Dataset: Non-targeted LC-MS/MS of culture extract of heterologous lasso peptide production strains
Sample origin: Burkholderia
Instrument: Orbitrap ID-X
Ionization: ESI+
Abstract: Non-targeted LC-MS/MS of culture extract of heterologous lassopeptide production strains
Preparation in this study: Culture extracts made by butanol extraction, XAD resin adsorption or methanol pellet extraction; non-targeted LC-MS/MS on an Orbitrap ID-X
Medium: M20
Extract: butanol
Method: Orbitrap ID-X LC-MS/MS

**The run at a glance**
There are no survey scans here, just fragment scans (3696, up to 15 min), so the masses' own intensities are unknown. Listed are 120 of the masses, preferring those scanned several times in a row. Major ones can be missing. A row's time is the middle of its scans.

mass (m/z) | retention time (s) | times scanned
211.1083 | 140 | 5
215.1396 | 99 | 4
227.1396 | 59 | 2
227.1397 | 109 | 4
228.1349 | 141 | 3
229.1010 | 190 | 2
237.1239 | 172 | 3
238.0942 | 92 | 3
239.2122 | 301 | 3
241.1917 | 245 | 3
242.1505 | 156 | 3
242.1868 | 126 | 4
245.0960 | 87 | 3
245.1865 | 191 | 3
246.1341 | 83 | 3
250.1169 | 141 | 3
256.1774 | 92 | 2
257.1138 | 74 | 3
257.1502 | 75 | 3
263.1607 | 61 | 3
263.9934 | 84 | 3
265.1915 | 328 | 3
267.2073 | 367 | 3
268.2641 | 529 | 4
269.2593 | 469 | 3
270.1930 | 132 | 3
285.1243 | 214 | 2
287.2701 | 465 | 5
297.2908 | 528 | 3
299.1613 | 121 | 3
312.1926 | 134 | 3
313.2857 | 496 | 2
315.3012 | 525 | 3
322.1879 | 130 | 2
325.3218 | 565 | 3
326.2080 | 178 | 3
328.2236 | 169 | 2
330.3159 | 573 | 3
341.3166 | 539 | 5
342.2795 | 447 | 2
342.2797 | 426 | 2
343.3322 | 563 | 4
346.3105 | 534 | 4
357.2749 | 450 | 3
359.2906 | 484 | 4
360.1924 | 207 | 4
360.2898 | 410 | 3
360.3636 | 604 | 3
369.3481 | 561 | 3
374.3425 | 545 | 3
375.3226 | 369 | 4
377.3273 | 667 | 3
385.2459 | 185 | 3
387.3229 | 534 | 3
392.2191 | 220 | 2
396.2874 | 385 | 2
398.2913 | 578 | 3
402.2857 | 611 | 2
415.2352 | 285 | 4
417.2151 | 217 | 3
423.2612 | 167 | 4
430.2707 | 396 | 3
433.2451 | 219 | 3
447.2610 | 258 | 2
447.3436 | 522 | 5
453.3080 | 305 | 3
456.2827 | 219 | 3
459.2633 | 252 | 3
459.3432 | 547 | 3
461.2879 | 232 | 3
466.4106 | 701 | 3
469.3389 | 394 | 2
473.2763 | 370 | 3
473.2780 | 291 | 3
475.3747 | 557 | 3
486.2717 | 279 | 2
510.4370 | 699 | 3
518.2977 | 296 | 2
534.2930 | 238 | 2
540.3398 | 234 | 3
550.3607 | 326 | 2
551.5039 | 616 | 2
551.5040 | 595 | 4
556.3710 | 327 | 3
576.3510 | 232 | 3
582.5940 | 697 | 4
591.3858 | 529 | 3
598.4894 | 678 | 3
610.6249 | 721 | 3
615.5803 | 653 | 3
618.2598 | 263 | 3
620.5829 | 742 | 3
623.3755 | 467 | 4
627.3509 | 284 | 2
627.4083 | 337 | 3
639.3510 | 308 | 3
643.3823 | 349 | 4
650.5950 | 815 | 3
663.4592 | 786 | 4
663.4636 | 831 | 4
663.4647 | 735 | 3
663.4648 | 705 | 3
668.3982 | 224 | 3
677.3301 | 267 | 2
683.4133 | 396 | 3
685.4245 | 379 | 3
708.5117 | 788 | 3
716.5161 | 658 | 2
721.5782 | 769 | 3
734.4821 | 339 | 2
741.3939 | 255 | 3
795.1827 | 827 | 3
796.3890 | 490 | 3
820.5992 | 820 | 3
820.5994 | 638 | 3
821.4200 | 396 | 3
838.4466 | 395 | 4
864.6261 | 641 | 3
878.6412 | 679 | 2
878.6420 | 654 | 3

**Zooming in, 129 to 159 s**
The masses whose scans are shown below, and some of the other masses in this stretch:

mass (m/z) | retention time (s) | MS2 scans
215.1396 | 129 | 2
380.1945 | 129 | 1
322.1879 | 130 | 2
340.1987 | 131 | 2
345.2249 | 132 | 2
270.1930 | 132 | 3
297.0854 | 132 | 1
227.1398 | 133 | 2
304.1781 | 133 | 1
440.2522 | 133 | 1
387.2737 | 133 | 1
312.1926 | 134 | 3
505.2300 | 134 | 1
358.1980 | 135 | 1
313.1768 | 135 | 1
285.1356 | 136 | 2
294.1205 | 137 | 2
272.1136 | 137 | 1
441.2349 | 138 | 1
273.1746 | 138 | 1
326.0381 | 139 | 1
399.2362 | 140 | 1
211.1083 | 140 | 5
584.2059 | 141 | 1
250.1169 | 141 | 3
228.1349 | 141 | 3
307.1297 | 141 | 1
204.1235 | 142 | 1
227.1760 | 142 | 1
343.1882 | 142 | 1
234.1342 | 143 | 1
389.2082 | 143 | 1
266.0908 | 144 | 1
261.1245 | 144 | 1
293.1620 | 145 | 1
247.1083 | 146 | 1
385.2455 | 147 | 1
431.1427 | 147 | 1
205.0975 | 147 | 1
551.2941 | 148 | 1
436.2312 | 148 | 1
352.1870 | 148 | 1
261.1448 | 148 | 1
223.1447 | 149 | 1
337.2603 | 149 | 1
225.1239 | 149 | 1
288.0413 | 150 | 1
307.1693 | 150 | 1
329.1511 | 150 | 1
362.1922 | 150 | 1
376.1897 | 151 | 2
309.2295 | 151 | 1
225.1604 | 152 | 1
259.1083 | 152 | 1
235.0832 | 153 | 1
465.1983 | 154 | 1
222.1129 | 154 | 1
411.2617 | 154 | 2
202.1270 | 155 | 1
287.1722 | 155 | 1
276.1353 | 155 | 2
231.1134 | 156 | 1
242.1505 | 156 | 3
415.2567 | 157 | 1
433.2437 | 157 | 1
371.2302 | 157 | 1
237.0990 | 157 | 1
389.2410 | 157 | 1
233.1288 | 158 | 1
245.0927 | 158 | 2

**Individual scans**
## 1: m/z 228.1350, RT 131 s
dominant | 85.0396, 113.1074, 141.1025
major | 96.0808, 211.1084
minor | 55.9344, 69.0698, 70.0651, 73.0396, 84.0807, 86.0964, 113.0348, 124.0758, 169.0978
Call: Likely formula C10H17N3O3 ([M+H]+, ion C10H18N3O3+). Estimated probability 0.96.
Peaks: 211.1084 C10H15N2O3+ (NH3 lost); 169.0978 C8H13N2O2+ (C2H5NO lost); 141.1025 C7H13N2O+ (C3H5NO2 lost); 124.0758 C7H10NO+; 113.1074 C6H13N2+; 113.0348 C4H5N2O2+; 96.0808 C6H10N+; 86.0964 C5H12N+; 85.0396 C3H5N2O+; 84.0807 C5H10N+; 73.0396 C2H5N2O+; 70.0651 C4H8N+; 69.0698 C5H9+
Possible structures for C10H17N3O3 [M+H]+ (probability): Cordycedipeptide A, CCC(C)C1NC(=O)C(CC(N)=O)NC1=O (38%); CC(C)CC1NC(=O)C(CC(N)=O)NC1=O (18%); none of these (44%)

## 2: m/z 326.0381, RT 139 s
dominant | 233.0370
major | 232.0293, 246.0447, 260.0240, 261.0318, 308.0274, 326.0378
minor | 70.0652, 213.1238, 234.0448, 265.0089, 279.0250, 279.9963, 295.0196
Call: Likely Urothion, CSc1c(C(O)CO)sc2nc3nc(N)[nH]c(=O)c3nc12 (C11H11N5O3S2, [M+H]+). Estimated probability 0.76.
Peaks: 326.0378 precursor; 308.0274 C11H10N5O2S2+ (H2O lost); 295.0196 C10H9N5O2S2+•; 279.9963 C9H6N5O2S2+ (C2H6O lost); 261.0318 C10H7N5O2S+•; 260.0240 C10H6N5O2S+; 246.0447 C10H8N5OS+ (CH4O2S lost); 234.0448 C9H8N5OS+ (C2H4O2S lost); 232.0293 C9H6N5OS+ (C2H6O2S lost); 70.0652 C4H8N+
Possible structures for C11H11N5O3S2 [M+H]+ (probability): Urothion, CSc1c(C(O)CO)sc2nc3nc(N)[nH]c(=O)c3nc12 (76%); none of these (24%)

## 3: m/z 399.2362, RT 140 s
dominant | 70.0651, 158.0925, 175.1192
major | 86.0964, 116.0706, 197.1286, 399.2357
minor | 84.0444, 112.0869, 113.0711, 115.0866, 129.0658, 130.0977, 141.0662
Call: Likely formula C17H30N6O5 ([M+H]+, ion C17H31N6O5+). Estimated probability 0.98.
Peaks: 399.2357 precursor; 197.1286 C10H17N2O2+; 175.1192 C6H15N4O2+; 158.0925 C6H12N3O2+; 141.0662 C6H9N2O2+; 130.0977 C5H12N3O+; 129.0658 C5H9N2O2+; 116.0706 C5H10NO2+; 115.0866 C5H11N2O+; 113.0711 C5H9N2O+; 112.0869 C5H10N3+; 86.0964 C5H12N+; 84.0444 C4H6NO+; 70.0651 C4H8N+
Possible structures for C17H30N6O5 [M+H]+ (probability): CC(C)CC(NC(=O)C1CCC(=O)N1)C(=O)NC(CCCN=C(N)N)C(=O)O (45%); Pyroglutamylisoleucylarginine, CCC(C)C(NC(=O)C1CCC(=O)N1)C(=O)NC(CCCN=C(N)N)C(=O)O (12%); none of these (43%)

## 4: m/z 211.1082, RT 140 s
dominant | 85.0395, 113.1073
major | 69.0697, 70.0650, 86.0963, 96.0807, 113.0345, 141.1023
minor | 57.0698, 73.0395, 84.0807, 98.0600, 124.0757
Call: Elutes with scan 1, and together they fit one molecule, C10H17N3O3, as [M+H]+ there and [M+H-NH3]+ here. So this ion is probably C10H15N2O3+.
Peaks: 141.1023 C7H13N2O+ (C3H2O2 lost); 124.0757 C7H10NO+ (C3H5NO2 lost); 113.1073 C6H13N2+ (C4H2O3 lost); 113.0345 C4H5N2O2+ (C6H10O lost); 98.0600 C5H8NO+; 96.0807 C6H10N+; 86.0963 C5H12N+; 85.0395 C3H5N2O+; 84.0807 C5H10N+; 73.0395 C2H5N2O+; 70.0650 C4H8N+; 69.0697 C5H9+; 57.0698 C4H9+
Possible structures for C10H14N2O3 [M+H]+ (probability): 1-acetyl-3-(2-methylpropylidene)piperazine-2,5-dione, CC(=O)N1CC(=O)NC(=CC(C)C)C1=O (15%); none of these (85%)

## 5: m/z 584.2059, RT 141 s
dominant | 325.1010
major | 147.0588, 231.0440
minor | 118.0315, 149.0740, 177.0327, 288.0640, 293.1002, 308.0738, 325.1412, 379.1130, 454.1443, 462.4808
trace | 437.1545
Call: Ion formula probably C21H38N5O10S2+. Estimated probability 0.52.
Peaks: 325.1412 C16H25N2OS2+; 149.0740 C5H13N2OS+; 147.0588 C5H11N2OS+; 118.0315 C4H8NOS+

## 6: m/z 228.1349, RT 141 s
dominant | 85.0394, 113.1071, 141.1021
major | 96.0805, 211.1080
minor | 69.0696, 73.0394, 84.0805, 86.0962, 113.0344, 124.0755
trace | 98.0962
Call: Likely formula C10H17N3O3 ([M+H]+, ion C10H18N3O3+). Estimated probability 0.97.
Peaks: 211.1080 C10H15N2O3+ (NH3 lost); 141.1021 C7H13N2O+ (C3H5NO2 lost); 124.0755 C7H10NO+; 113.1071 C6H13N2+; 113.0344 C4H5N2O2+; 98.0962 C6H12N+; 96.0805 C6H10N+; 86.0962 C5H12N+; 85.0394 C3H5N2O+; 84.0805 C5H10N+; 73.0394 C2H5N2O+; 69.0696 C5H9+
Possible structures for C10H17N3O3 [M+H]+ (probability): Cordycedipeptide A, CCC(C)C1NC(=O)C(CC(N)=O)NC1=O (38%); CC(C)CC1NC(=O)C(CC(N)=O)NC1=O (18%); none of these (44%)

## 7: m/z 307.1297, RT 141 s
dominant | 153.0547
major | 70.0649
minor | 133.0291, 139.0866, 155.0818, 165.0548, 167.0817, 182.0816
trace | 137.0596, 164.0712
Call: Likely formula C15H18N2O5 ([M+H]+, ion C15H19N2O5+). Estimated probability 0.98. Class: Carboxylic acids and derivatives.
Peaks: 182.0816 C9H12NO3+; 167.0817 C8H11N2O2+; 165.0548 C9H9O3+; 164.0712 C9H10NO2+; 155.0818 C7H11N2O2+; 153.0547 C8H9O3+; 139.0866 C7H11N2O+; 137.0596 C8H9O2+; 133.0291 C8H5O2+; 70.0649 C4H8N+

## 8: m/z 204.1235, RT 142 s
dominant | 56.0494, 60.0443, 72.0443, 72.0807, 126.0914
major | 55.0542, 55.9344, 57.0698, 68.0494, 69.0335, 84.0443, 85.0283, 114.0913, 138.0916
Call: Composition C9H18NO4+; not identified further. Estimated probability 1.00.
Peaks: 138.0916 C8H12NO+; 126.0914 C7H12NO+ (C2H6O3 lost); 114.0913 C6H12NO+ (C3H6O3 lost); 85.0283 C4H5O2+; 84.0443 C4H6NO+; 72.0807 C4H10N+; 72.0443 C3H6NO+; 69.0335 C4H5O+; 68.0494 C4H6N+; 60.0443 C2H6NO+; 57.0698 C4H9+; 56.0494 C3H6N+; 55.0542 C4H7+

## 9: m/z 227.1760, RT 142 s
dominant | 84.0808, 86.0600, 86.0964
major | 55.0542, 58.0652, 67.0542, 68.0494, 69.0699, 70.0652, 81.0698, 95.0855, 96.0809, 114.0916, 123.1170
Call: Likely formula C12H22N2O2 ([M+H]+, ion C12H23N2O2+). Estimated probability 0.85.
Peaks: 123.1170 C9H15+; 114.0916 C6H12NO+; 96.0809 C6H10N+; 95.0855 C7H11+; 86.0964 C5H12N+; 86.0600 C4H8NO+; 84.0808 C5H10N+; 81.0698 C6H9+; 70.0652 C4H8N+; 69.0699 C5H9+; 68.0494 C4H6N+; 67.0542 C5H7+; 58.0652 C3H8N+; 55.0542 C4H7+
Possible structures for C12H22N2O2 [M+H]+ (probability): Cyclo(L-leucyl-leucyl), CC(C)CC1NC(=O)C(CC(C)C)NC1=O (28%); Cyclo-(Leu-Ile), CCC(C)C1N=C(O)C(CC(C)C)N=C1O (4%); none of these (68%)

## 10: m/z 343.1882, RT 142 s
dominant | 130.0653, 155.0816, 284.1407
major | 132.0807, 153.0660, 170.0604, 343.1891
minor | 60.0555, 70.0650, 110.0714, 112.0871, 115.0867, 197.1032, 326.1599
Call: Tentatively NC(N)=NCCCC1NC(=O)C(Cc2c[nH]c3ccccc23)NC1=O or a related isomer (C17H22N6O2, [M+H]+). Estimated probability 0.61.
Peaks: 343.1891 precursor; 326.1599 C17H20N5O2+ (NH3 lost); 284.1407 C16H18N3O2+ (CH5N3 lost); 197.1032 C8H13N4O2+; 170.0604 C11H8NO+; 155.0816 C7H11N2O2+; 153.0660 C7H9N2O2+; 132.0807 C9H10N+; 130.0653 C9H8N+; 115.0867 C5H11N2O+; 112.0871 C5H10N3+; 110.0714 C5H8N3+; 70.0650 C4H8N+

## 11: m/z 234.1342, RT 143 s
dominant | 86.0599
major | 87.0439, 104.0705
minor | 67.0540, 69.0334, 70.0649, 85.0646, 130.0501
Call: [M+H]+ of Hopantenic acid (C10H19NO5); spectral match. OCC(C)(C)C(O)C(=O)NCCCC(=O)O.
Peaks: 130.0501 C5H8NO3+ (*C(=O)NCCCC(=O)O); 104.0705 C4H10NO2+ (*NCCCC(=O)O); 87.0439 C4H7O2+ (*CCCC(=O)O); 86.0599 C4H8NO+; 85.0646 C5H9O+; 69.0334 C4H5O+; 67.0540 C5H7+

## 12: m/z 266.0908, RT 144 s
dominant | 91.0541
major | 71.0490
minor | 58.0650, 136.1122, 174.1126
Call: This mass peaks at the same time as that of scan 1, and together they fit one molecule, C10H17N3O3, as [M+H]+ there and [M+K]+ here. The ion is then C10H17KN3O3+.
Peaks: 174.1126 C8H16NO3+ (C2HKN2 lost); 136.1122 C9H14N+; 91.0541 C7H7+; 71.0490 C4H7O+; 58.0650 C3H8N+

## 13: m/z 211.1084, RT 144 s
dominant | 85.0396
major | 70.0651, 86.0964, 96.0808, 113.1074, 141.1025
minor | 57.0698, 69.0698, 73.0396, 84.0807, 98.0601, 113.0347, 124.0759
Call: This mass peaks at the same time as that of scan 1, and together they fit one molecule, C10H17N3O3, as [M+H]+ there and [M+H-NH3]+ here. That would make the ion C10H15N2O3+.
Peaks: 141.1025 C7H13N2O+ (C3H2O2 lost); 124.0759 C7H10NO+ (C3H5NO2 lost); 113.1074 C6H13N2+ (C4H2O3 lost); 113.0347 C4H5N2O2+ (C6H10O lost); 98.0601 C5H8NO+; 96.0808 C6H10N+; 86.0964 C5H12N+; 85.0396 C3H5N2O+; 84.0807 C5H10N+; 73.0396 C2H5N2O+; 70.0651 C4H8N+; 69.0698 C5H9+; 57.0698 C4H9+

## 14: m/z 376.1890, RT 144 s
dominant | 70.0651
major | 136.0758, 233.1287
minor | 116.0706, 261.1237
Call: Tentatively Pro-Tyr-Pro, O=C(NC(Cc1ccc(O)cc1)C(=O)N1CCCC1C(=O)O)C1CCCN1 or a related isomer (C19H25N3O5, [M+H]+). Estimated probability 0.68.
Peaks: 261.1237 C14H17N2O3+; 233.1287 C13H17N2O2+; 136.0758 C8H10NO+; 116.0706 C5H10NO2+; 70.0651 C4H8N+

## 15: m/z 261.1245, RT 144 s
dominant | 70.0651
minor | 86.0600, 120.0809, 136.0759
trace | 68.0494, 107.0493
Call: Likely formula C14H16N2O3 ([M+H]+, ion C14H17N2O3+). Estimated probability 0.91.
Peaks: 136.0759 C8H10NO+; 120.0809 C8H10N+; 107.0493 C7H7O+; 86.0600 C4H8NO+; 70.0651 C4H8N+; 68.0494 C4H6N+

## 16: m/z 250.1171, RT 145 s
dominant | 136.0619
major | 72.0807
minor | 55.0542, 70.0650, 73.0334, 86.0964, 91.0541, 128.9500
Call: This mass peaks at the same time as that of scan 1, and the two masses fit one molecule, C10H17N3O3, as [M+H]+ there and [M+Na]+ here. So this ion is probably C10H17N3NaO3+.

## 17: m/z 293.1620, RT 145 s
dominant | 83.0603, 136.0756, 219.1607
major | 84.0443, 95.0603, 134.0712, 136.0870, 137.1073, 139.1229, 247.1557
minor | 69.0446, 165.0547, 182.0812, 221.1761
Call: Ion formula probably C14H21N4O3+. A better scan would help confirm this. Estimated probability 0.89.
Peaks: 247.1557 C13H19N4O+ (CH2O2 lost); 221.1761 C12H21N4+ (C2O3 lost); 219.1607 C12H19N4+ (C2H2O3 lost); 182.0812 C9H12NO3+; 165.0547 C9H9O3+; 139.1229 C8H15N2+; 137.1073 C8H13N2+; 136.0870 C7H10N3+; 136.0756 C8H10NO+; 134.0712 C7H8N3+; 95.0603 C5H7N2+; 84.0443 C4H6NO+; 83.0603 C4H7N2+; 69.0446 C3H5N2+

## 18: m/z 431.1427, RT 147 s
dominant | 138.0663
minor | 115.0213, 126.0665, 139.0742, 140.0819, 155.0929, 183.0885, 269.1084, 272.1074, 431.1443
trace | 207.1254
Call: By mass alone: 155.0929 C6H11N4O+, 140.0819 C6H10N3O+, 138.0663 C6H8N3O+. Formula candidates: C20H24ClN6OS+, score 0.10; C17H27N4O5S2+, score 0.09.

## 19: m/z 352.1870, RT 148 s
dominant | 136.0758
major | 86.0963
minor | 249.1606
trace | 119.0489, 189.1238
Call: Tentatively Tyr-Leu-Gly, CC(C)CC(NC(=O)C(N)Cc1ccc(O)cc1)C(=O)NCC(=O)O or a related isomer (C17H25N3O5, [M+H]+). Estimated probability 0.53.
Peaks: 249.1606 C14H21N2O2+; 189.1238 C8H17N2O3+; 136.0758 C8H10NO+; 119.0489 C8H7O+; 86.0963 C5H12N+
Possible structures for C17H25N3O5 [M+H]+ (probability): Tyr-Leu-Gly, CC(C)CC(NC(=O)C(N)Cc1ccc(O)cc1)C(=O)NCC(=O)O (40%); Tyr-Ile-Gly, CCC(C)C(NC(=O)C(N)Cc1ccc(O)cc1)C(=O)NCC(=O)O (11%); none of these (49%)

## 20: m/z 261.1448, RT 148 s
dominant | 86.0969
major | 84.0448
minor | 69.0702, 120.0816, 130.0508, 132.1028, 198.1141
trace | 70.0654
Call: gamma-Glutamylleucine, C11H20N2O5, [M+H]+, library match (level 2). SMILES CC(C)CC(N=C(O)CCC(N)C(=O)O)C(=O)O No standard was run, so an isomer is possible.
Peaks: 132.1028 C6H14NO2+; 130.0508 C5H8NO3+; 86.0969 C5H12N+; 84.0448 C4H6NO+

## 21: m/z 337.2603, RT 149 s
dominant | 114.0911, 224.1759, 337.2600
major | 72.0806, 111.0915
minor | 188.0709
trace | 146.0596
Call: Formula candidates: C18H33N4O2+, score 0.69. If right, neutral C18H32N4O2, [M+H]+. Assuming C18H33N4O2+: assigned ions: 224.1759 C12H22N3O+, 146.0596 C9H8NO+, 114.0911 C6H12NO+, 111.0915 C6H11N2+, 72.0806 C4H10N+.

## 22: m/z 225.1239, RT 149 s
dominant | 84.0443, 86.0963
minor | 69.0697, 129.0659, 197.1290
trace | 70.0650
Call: Elutes with scan 20, and together they fit one molecule, C11H20N2O5, as [M+H]+ there and [M+H-2H2O]+ here. That would make the ion C11H17N2O3+.
Peaks: 197.1290 C10H17N2O2+ (CO lost); 129.0659 C5H9N2O2+ (C6H8O lost); 86.0963 C5H12N+; 84.0443 C4H6NO+; 70.0650 C4H8N+; 69.0697 C5H9+
Possible structures (probability): Pyroglutamylleucine, CC(C)CC(NC(=O)C1CCC(=O)N1)C(=O)O as [M+H-H2O]+ (14%); CC(C)CC1NC(=O)C(CCC(=O)O)NC1=O as [M+H-H2O]+ (13%); CC(C)CC1NC(=O)C2CC(=O)CN2C1=O as [M+H]+ (in silico) (3%); none of these (70%)

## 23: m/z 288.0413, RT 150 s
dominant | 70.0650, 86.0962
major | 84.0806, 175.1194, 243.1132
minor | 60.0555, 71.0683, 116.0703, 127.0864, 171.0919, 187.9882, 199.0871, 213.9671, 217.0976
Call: By mass alone: 86.0962 C5H12N+, 84.0806 C5H10N+, 70.0650 C4H8N+. Possible markers: 86.0962 (leucine or isoleucine immonium), 84.0806 (lysine or pipecolate immonium), 70.0650 (proline immonium).

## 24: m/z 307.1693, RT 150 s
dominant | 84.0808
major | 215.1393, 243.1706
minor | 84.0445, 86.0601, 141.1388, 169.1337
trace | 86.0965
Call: Formula candidates: C13H27N2O4S+, score 0.85. If right, neutral C13H26N2O4S, [M+H]+. Assuming C13H27N2O4S+: fragments: 243.1706 C12H23N2O3+, 215.1393 C10H19N2O3+, 169.1337 C9H17N2O+, 141.1388 C8H17N2+, 86.0965 C5H12N+, 86.0601 C4H8NO+, 84.0808 C5H10N+, 84.0445 C4H6NO+.

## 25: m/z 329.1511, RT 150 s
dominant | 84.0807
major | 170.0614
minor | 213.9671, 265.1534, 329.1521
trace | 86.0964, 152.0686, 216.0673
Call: Ion formula probably C13H26N2NaO4S+. Estimated probability 0.66.
Peaks: 329.1521 precursor; 265.1534 C12H22N2NaO3+ (CH4OS lost); 216.0673 C7H15NNaO3S+; 170.0614 C6H13NNaOS+; 152.0686 C6H11NNaO2+; 86.0964 C5H12N+; 84.0807 C5H10N+

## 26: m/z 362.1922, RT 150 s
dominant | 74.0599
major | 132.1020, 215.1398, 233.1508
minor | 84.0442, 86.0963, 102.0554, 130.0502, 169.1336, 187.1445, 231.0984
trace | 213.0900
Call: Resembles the [M+H]+ spectrum of gamma-Glu-Thr-Gly (CC(O)C(NC(=O)CCC(N)C(=O)O)C(=O)NCC(=O)O, m/z 306.1296); the precursor differs by +C4H8. 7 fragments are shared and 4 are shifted. So [M+H]+ of C15H27N3O7. The formula is firmer than the structure.
Peaks: 233.1508 C10H21N2O4+; 231.0984 C9H15N2O5+; 215.1398 C10H19N2O3+; 169.1336 C9H17N2O+; 132.1020 C6H14NO2+; 130.0502 C5H8NO3+; 102.0554 C4H8NO2+; 84.0442 C4H6NO+; 74.0599 C3H8NO+

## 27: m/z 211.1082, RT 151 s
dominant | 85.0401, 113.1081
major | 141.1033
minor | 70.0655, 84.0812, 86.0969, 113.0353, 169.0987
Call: This mass peaks at the same time as that of scan 1, and together they fit one molecule, C10H17N3O3, as [M+H]+ there and [M+H-NH3]+ here. So this ion is probably C10H15N2O3+.
Peaks: 113.1081 C6H13N2+ (C4H2O3 lost); 113.0353 C4H5N2O2+ (C6H10O lost); 86.0969 C5H12N+; 85.0401 C3H5N2O+; 84.0812 C5H10N+; 70.0655 C4H8N+

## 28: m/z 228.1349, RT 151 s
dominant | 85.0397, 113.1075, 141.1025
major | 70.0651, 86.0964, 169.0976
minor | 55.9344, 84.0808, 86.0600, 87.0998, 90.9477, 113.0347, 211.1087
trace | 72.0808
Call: Likely formula C10H17N3O3 ([M+H]+, ion C10H18N3O3+). Estimated probability 0.93. Class: Carboxylic acids and derivatives.
Peaks: 211.1087 C10H15N2O3+ (NH3 lost); 169.0976 C8H13N2O2+ (C2H5NO lost); 141.1025 C7H13N2O+ (C3H5NO2 lost); 113.1075 C6H13N2+; 113.0347 C4H5N2O2+; 86.0964 C5H12N+; 86.0600 C4H8NO+; 85.0397 C3H5N2O+; 84.0808 C5H10N+; 72.0808 C4H10N+; 70.0651 C4H8N+
Possible structures for C10H17N3O3 [M+H]+ (probability): Cordycedipeptide A, CCC(C)C1NC(=O)C(CC(N)=O)NC1=O (38%); CC(C)CC1NC(=O)C(CC(N)=O)NC1=O (18%); none of these (44%)

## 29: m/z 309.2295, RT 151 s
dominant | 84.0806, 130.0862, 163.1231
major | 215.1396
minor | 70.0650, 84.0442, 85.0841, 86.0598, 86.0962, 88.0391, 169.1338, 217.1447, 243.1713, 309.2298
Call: By mass alone: 169.1338 C9H17N2O+, 163.1231 C10H15N2+, 130.0862 C6H12NO2+, 88.0391 C3H6NO2+, 86.0962 C5H12N+, 86.0598 C4H8NO+, 84.0806 C5H10N+, 84.0442 C4H6NO+, 70.0650 C4H8N+. Possible markers: 84.0806 (lysine or pipecolate immonium). Formula candidates: C16H29N4O2+, score 0.28.

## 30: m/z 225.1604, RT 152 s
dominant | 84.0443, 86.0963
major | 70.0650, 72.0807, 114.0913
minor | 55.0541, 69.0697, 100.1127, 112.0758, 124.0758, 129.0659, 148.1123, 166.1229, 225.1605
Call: Composition C12H21N2O2+; not identified further. Estimated probability 0.98.
Peaks: 225.1605 precursor; 166.1229 C10H16NO+ (C2H5NO lost); 148.1123 C10H14N+ (C2H7NO2 lost); 129.0659 C5H9N2O2+ (C7H12 lost); 124.0758 C7H10NO+; 114.0913 C6H12NO+; 112.0758 C6H10NO+; 100.1127 C6H14N+; 86.0963 C5H12N+; 84.0443 C4H6NO+; 72.0807 C4H10N+; 70.0650 C4H8N+; 69.0697 C5H9+; 55.0541 C4H7+

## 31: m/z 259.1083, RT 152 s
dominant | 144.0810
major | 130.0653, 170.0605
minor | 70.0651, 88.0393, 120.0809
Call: Composition C14H15N2O3+; not identified further. Estimated probability 0.99.
Peaks: 170.0605 C11H8NO+ (C3H7NO2 lost); 144.0810 C10H10N+; 130.0653 C9H8N+; 120.0809 C8H10N+; 88.0393 C3H6NO2+; 70.0651 C4H8N+

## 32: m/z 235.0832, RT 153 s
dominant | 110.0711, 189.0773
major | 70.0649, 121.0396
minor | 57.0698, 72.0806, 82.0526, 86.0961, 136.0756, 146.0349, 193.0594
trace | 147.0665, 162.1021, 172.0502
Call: Likely formula C10H10N4O3 ([M+H]+, ion C10H11N4O3+). Estimated probability 0.75.
Peaks: 189.0773 C9H9N4O+ (CH2O2 lost); 172.0502 C9H6N3O+ (CH5NO2 lost); 147.0665 C7H7N4+ (C3H4O3 lost); 146.0349 C7H4N3O+ (C3H7NO2 lost); 136.0756 C8H10NO+ (C2HN3O2 lost); 121.0396 C6H5N2O+; 110.0711 C5H8N3+; 70.0649 C4H8N+

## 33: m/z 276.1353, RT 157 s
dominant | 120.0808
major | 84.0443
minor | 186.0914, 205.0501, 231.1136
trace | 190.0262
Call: Tentatively Cyclo(S-Phe-S-Gln), NC(=O)CCC1NC(=O)C(Cc2ccccc2)NC1=O or a related isomer (C14H17N3O3, [M+H]+). Estimated probability 0.63. Class: Carboxylic acids and derivatives.
Peaks: 231.1136 C13H15N2O2+ (CH3NO lost); 186.0914 C12H12NO+ (C2H6N2O2 lost); 120.0808 C8H10N+; 84.0443 C4H6NO+

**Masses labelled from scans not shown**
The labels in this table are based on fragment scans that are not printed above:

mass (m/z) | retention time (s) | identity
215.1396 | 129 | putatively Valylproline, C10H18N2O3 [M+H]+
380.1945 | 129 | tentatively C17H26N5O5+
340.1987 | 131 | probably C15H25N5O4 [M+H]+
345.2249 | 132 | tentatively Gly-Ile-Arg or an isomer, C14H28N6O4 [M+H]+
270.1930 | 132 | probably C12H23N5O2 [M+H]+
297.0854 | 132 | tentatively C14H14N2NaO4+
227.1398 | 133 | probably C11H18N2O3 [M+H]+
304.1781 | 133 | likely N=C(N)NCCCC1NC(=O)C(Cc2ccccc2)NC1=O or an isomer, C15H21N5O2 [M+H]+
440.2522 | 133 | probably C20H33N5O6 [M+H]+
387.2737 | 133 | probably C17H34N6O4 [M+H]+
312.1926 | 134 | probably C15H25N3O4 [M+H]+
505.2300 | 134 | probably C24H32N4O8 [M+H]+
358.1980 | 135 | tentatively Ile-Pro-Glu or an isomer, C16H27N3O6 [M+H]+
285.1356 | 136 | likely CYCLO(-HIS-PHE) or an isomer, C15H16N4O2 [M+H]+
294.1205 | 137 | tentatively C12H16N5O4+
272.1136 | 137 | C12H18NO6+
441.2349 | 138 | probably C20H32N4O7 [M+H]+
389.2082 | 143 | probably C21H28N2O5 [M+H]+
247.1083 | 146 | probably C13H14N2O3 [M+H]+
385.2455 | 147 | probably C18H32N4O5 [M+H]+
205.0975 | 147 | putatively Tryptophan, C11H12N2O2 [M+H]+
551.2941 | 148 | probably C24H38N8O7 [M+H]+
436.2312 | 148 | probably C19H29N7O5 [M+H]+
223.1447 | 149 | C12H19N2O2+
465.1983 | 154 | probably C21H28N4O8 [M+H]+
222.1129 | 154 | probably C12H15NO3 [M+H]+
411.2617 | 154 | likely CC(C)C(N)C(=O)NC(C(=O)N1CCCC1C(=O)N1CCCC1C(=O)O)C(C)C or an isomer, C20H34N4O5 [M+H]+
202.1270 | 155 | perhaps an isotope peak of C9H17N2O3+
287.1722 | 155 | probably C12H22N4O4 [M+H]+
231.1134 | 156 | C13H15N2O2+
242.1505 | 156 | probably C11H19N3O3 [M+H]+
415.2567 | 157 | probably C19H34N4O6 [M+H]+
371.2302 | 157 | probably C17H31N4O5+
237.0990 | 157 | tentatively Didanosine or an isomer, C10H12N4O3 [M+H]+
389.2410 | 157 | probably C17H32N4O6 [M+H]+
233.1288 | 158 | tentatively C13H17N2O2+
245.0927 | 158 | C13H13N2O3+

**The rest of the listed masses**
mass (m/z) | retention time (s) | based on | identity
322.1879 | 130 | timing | probably [M+H-H2O]+ of the molecule that gives 340.1987 (C15H25N5O4)
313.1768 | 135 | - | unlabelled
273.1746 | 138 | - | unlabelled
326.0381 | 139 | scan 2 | likely Urothion, C11H11N5O3S2 [M+H]+
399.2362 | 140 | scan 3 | probably C17H30N6O5 [M+H]+
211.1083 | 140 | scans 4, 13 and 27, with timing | probably [M+H-NH3]+ of the molecule that gives 228.1349 (C10H17N3O3)
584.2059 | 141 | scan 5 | tentatively C21H38N5O10S2+
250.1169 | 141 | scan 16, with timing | probably [M+Na]+ of the molecule that gives 228.1349 (C10H17N3O3)
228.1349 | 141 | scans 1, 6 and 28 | probably C10H17N3O3 [M+H]+
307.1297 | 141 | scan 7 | probably C15H18N2O5 [M+H]+
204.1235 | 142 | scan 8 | C9H18NO4+
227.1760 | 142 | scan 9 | probably C12H22N2O2 [M+H]+
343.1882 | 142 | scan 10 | tentatively NC(N)=NCCCC1NC(=O)C(Cc2c[nH]c3ccccc23)NC1=O or an isomer, C17H22N6O2 [M+H]+
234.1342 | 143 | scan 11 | putatively Hopantenic acid, C10H19NO5 [M+H]+
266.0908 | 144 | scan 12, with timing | probably [M+K]+ of the molecule that gives 228.1349 (C10H17N3O3)
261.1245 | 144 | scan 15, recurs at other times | probably C14H16N2O3 [M+H]+ (perhaps background, or a peak's tail)
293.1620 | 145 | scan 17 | tentatively C14H21N4O3+
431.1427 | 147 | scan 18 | unlabelled
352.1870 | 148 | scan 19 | tentatively Tyr-Leu-Gly or an isomer, C17H25N3O5 [M+H]+
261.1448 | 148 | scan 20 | putatively gamma-Glutamylleucine or an isomer, C11H20N2O5 [M+H]+
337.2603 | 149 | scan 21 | unlabelled
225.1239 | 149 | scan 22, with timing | probably [M+H-2H2O]+ of the molecule that gives 261.1448 (putatively gamma-Glutamylleucine or an isomer)
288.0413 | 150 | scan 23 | unlabelled
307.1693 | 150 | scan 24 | unlabelled
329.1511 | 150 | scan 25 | tentatively C13H26N2NaO4S+
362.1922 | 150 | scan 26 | probably C15H27N3O7 [M+H]+
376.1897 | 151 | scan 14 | tentatively Pro-Tyr-Pro or an isomer, C19H25N3O5 [M+H]+
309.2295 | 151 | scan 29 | unlabelled
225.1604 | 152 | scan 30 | C12H21N2O2+
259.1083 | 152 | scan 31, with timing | probably [M+H-NH3]+ of the molecule that gives 276.1353 (tentatively Cyclo(S-Phe-S-Gln) or an isomer)
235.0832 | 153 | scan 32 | probably C10H10N4O3 [M+H]+
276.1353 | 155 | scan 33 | tentatively Cyclo(S-Phe-S-Gln) or an isomer, C14H17N3O3 [M+H]+
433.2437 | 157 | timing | probably [M+Na]+ of the molecule that gives 411.2617 (C20H34N4O5)

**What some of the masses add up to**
- At 131 s, 2 masses probably come from one molecule, C15H25N5O4: 340.1987 [M+H]+ and 322.1879 [M+H-H2O]+.
- At 141 s, 4 masses probably come from one molecule, C10H17N3O3: 228.1349 [M+H]+, 250.1169 [M+Na]+, 266.0908 [M+K]+ and 211.1083 [M+H-NH3]+.
- At 148 s, 2 masses probably come from one molecule, putatively gamma-Glutamylleucine or an isomer (C11H20N2O5): 261.1448 [M+H]+ and 225.1239 [M+H-2H2O]+.
- At 154 s, 2 masses probably come from one molecule, likely CC(C)C(N)C(=O)NC(C(=O)N1CCCC1C(=O)N1CCCC1C(=O)O)C(C)C or an isomer (C20H34N4O5): 411.2617 [M+H]+ and 433.2437 [M+Na]+.
- At 155 s, 2 masses probably come from one molecule, tentatively Cyclo(S-Phe-S-Gln) or an isomer (C14H17N3O3): 276.1353 [M+H]+ and 259.1083 [M+H-NH3]+.